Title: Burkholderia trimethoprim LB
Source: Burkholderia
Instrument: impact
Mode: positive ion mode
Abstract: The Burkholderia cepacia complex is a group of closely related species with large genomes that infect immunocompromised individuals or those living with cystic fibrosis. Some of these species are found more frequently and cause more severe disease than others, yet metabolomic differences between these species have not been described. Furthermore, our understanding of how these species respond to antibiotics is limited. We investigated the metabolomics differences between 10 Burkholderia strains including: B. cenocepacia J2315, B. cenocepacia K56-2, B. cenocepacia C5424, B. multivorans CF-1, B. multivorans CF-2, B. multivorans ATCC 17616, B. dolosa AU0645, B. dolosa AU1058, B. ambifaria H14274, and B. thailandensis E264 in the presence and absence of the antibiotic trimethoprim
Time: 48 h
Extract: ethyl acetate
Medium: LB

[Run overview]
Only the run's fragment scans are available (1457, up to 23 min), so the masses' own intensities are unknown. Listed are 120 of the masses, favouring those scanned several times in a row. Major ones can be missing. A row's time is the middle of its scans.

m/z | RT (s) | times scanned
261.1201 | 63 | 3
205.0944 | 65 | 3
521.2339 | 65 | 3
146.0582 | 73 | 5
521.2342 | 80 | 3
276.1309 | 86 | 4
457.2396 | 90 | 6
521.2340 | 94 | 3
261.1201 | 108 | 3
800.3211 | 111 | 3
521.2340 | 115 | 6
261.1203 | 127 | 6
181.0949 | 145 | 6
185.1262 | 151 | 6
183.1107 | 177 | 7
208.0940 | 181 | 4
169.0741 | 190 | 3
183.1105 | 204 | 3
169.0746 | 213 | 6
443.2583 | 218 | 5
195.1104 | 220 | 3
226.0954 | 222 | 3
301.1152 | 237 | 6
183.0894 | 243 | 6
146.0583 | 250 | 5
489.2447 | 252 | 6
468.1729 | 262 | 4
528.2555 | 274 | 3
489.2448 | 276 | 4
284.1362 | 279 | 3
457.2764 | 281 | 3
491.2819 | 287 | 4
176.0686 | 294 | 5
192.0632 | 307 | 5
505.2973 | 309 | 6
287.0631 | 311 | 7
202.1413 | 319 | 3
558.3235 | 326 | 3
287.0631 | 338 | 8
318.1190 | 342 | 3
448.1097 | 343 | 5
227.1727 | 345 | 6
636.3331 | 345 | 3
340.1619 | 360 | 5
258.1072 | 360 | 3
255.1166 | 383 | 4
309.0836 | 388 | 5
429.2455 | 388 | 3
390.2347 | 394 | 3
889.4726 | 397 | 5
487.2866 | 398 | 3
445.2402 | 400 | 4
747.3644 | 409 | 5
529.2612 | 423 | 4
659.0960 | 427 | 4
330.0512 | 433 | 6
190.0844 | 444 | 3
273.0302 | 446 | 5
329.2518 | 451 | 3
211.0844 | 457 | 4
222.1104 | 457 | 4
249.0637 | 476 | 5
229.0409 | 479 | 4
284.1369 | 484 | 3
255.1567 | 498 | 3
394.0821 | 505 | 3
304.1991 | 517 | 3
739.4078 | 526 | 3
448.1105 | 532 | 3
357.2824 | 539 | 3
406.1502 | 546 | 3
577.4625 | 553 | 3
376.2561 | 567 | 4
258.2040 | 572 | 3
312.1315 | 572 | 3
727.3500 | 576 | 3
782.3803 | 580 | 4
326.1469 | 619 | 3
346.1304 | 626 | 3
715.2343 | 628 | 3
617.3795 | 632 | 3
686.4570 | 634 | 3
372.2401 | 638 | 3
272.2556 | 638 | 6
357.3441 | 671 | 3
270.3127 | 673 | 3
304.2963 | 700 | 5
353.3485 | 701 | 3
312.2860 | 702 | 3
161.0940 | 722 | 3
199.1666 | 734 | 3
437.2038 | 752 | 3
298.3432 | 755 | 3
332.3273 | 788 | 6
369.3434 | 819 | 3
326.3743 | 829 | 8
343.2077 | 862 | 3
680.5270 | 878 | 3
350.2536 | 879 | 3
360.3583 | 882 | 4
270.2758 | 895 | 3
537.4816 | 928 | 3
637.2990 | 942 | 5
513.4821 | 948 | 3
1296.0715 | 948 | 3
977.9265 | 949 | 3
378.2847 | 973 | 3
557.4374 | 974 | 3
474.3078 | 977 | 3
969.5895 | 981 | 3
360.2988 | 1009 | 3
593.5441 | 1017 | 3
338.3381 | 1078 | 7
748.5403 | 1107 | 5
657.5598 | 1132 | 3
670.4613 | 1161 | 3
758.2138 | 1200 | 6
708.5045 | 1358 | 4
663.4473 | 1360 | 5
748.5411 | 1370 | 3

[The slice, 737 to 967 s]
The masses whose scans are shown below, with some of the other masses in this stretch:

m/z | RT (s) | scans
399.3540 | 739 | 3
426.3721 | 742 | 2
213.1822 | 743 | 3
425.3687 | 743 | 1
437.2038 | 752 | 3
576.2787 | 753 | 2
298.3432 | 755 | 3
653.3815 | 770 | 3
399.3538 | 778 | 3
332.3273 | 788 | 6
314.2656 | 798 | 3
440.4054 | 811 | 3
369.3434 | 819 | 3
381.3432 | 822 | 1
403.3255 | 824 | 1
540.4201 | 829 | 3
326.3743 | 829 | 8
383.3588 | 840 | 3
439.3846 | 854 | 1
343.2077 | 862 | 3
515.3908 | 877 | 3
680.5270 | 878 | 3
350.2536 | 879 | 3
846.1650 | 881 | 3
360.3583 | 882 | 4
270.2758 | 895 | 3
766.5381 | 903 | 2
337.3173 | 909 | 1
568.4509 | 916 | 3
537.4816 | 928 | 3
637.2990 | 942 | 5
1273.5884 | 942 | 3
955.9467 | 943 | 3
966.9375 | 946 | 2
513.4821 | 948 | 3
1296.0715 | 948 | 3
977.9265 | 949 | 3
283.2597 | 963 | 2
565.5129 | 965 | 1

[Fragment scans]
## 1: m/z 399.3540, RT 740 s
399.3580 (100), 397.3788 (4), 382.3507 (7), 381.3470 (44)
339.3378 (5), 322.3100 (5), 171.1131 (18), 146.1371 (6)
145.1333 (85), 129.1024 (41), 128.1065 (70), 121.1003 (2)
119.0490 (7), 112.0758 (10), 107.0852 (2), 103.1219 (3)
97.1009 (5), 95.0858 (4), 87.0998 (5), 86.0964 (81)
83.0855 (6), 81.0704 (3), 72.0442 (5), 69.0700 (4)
Fragments: 381.3470 C23H45N2O2+, 145.1333 C7H17N2O+, 128.1065 C7H14NO+, 86.0964 C5H12N+. C23H47N2O3+; most likely C23H46N2O3 as [M+H]+. No structure assigned. Confidence 0.99.
Chance of each structure for C23H46N2O3 [M+H]+:
- CCCCCCCCCCCCCCC(O)C(=O)NCCCCCNC(C)=O (in silico) (0.11)
- CCCCCCCCCCCCCC(O)CC(=O)NCCCCCNC(C)=O (in silico) (0.07)
- other (0.82)

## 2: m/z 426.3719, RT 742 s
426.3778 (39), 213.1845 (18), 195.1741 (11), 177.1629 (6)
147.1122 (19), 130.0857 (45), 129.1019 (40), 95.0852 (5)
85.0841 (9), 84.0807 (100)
C25H49N2O3+; most likely C25H48N2O3 as [M+H]+. No structure assigned. Confidence 0.83. Likely class: Carboxylic acids and derivatives. What was isolated is the M+1 isotope of that ion.

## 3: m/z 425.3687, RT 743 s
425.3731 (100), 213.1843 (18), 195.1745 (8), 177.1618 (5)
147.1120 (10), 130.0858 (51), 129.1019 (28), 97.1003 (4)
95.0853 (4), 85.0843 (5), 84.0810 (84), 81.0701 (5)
C25H49N2O3+; most likely C25H48N2O3 as [M+H]+. No structure assigned. Confidence 0.97. Likely class: Carboxylic acids and derivatives.

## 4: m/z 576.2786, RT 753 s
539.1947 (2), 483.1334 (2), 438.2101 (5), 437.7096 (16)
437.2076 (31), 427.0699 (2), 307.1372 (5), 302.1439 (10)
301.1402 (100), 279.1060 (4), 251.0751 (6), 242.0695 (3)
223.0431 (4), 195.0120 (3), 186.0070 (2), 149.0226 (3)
Tentative formulas, best first: C27H48NO8P2+ 0.08.

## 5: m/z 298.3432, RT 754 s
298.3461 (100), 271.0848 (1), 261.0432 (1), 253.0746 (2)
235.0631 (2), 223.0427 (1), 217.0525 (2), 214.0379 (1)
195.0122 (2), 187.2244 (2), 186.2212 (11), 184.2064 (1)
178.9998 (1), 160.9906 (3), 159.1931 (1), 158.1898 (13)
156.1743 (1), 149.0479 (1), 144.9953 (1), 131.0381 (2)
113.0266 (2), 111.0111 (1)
Ion formula probably C20H44N+. The call may need more than this one scan. Confidence 0.53.

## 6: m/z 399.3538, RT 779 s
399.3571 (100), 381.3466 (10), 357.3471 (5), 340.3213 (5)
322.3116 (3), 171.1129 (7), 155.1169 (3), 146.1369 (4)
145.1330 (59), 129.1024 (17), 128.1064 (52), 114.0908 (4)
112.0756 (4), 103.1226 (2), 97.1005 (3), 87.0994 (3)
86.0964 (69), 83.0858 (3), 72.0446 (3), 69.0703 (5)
Assigned product ions: 145.1330 C7H17N2O+, 86.0964 C5H12N+. C23H47N2O3+; most likely C23H46N2O3 as [M+H]+. No structure assigned. Confidence 0.99.
Chance of each structure for C23H46N2O3 [M+H]+:
- CCCCCCCCCCCCCCC(O)C(=O)NCCCCCNC(C)=O (in silico) (0.11)
- CCCCCCCCCCCCCC(O)CC(=O)NCCCCCNC(C)=O (in silico) (0.07)
- other (0.82)

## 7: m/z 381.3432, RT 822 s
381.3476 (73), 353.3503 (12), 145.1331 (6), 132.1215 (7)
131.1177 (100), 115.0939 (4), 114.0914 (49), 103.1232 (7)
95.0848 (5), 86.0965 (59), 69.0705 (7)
Precursor loses CO to 353.3503. Fragment formulas: 353.3503 C22H45N2O+, 131.1177 C6H15N2O+, 114.0914 C6H12NO+, 103.1232 C5H15N2+, 86.0965 C5H12N+, 69.0705 C5H9+. C23H45N2O2+; most likely C23H44N2O2 as [M+H]+. No structure assigned. Confidence 0.72.

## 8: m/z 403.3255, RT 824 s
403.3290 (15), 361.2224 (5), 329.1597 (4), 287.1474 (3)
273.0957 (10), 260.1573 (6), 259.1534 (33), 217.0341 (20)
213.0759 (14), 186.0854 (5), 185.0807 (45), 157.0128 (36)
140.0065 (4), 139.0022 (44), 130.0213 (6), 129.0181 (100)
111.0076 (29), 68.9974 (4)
Appears at about the same time as scan 7, and together they fit one molecule, C23H44N2O2, as [M+H]+ there and [M+Na]+ here. The ion is then C23H44N2NaO2+.

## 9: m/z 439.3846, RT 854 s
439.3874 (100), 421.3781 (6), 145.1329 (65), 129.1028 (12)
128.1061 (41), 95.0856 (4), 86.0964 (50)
Composition C26H51N2O3+; not identified further. Confidence 0.92.

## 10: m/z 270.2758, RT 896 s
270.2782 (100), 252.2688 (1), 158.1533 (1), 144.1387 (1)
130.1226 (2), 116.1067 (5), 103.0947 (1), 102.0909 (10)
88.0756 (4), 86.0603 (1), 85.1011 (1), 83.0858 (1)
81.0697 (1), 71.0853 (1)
C17H36NO+; most likely C17H35NO as [M+H]+. No structure assigned. Confidence 0.99. Likely class: Fatty Acyls.

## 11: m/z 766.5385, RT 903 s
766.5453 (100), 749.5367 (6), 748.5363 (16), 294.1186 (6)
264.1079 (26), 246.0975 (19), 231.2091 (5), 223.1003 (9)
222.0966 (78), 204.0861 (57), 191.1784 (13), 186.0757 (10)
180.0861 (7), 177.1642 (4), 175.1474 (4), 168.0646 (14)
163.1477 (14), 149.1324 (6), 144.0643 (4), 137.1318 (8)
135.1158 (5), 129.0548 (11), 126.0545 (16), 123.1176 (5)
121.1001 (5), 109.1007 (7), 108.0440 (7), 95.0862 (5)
C43H76NO10+; most likely C43H75NO10 as [M+H]+. No structure assigned. Confidence 0.96. Likely class: Prenol lipids.

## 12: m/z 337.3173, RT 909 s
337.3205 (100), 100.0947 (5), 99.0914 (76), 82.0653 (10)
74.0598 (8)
Ion formula probably C21H41N2O+. Confidence 0.68.

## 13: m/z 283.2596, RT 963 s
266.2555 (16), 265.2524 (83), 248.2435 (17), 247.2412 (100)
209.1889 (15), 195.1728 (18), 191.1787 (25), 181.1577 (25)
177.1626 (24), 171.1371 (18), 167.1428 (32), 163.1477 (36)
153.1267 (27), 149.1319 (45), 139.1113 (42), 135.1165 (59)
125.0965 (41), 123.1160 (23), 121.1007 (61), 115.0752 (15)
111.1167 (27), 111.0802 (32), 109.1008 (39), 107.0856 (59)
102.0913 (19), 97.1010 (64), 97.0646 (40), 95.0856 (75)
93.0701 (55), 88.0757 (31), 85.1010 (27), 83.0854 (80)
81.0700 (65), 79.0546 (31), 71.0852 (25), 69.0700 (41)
Composition C18H35O2+; not identified further. Confidence 1.00.

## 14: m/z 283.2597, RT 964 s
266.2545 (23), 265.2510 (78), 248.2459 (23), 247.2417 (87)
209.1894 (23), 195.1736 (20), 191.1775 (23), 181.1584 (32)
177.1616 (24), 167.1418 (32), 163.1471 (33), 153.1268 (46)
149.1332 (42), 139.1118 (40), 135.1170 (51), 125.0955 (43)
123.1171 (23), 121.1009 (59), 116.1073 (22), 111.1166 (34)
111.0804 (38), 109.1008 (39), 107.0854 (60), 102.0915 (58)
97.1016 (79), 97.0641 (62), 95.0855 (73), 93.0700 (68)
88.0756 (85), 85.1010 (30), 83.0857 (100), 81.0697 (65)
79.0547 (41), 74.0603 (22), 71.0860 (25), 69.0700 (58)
Composition C18H35O2+; not identified further. Confidence 1.00.

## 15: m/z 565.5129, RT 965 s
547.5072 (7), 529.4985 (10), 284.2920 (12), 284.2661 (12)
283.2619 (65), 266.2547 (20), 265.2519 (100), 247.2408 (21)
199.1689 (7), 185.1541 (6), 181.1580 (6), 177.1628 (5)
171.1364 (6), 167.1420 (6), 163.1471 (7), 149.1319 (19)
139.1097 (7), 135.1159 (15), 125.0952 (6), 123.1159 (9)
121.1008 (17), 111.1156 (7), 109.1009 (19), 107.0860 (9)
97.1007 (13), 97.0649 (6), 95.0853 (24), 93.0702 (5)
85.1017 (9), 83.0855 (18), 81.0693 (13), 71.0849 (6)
Composition C36H69O4+; not identified further. Confidence 1.00. Likely class: Fatty Acyls.

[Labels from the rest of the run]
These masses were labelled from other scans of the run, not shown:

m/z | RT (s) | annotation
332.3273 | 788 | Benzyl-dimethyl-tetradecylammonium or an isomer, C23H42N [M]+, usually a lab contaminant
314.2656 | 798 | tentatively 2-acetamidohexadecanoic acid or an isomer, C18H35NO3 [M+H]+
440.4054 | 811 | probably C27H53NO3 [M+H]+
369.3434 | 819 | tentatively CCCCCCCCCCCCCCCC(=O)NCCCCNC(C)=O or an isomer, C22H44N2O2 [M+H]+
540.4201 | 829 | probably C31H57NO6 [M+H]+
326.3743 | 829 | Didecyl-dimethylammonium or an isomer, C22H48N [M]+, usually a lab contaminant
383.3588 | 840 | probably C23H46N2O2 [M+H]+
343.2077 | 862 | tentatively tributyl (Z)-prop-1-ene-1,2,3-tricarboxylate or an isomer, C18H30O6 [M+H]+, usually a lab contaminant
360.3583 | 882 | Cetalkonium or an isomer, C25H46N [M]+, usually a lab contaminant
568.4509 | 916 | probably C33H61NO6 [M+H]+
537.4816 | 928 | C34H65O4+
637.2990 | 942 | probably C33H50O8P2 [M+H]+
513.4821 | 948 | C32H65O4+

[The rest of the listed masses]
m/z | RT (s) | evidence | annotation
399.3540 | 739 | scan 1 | probably C23H46N2O3 [M+H]+
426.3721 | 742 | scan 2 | perhaps an isotope peak of C25H49N2O3+
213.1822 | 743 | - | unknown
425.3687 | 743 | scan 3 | probably C25H48N2O3 [M+H]+
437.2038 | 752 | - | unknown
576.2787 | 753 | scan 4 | unknown
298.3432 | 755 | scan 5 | tentatively C20H44N+
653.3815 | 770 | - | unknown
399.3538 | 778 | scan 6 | probably C23H46N2O3 [M+H]+
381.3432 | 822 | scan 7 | probably C23H44N2O2 [M+H]+
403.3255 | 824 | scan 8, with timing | probably [M+Na]+ of the molecule that gives 381.3432 (C23H44N2O2)
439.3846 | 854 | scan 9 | C26H51N2O3+
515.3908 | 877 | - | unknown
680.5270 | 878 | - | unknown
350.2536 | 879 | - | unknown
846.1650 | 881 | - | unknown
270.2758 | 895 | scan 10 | probably C17H35NO [M+H]+
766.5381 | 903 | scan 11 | probably C43H75NO10 [M+H]+
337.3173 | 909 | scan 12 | tentatively C21H41N2O+
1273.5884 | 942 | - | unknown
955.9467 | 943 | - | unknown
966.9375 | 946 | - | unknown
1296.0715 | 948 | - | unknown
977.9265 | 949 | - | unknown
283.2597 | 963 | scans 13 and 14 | C18H35O2+
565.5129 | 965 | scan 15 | C36H69O4+

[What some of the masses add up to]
- At 822 s, 2 masses probably come from one molecule, C23H44N2O2: 381.3432 [M+H]+ and 403.3255 [M+Na]+.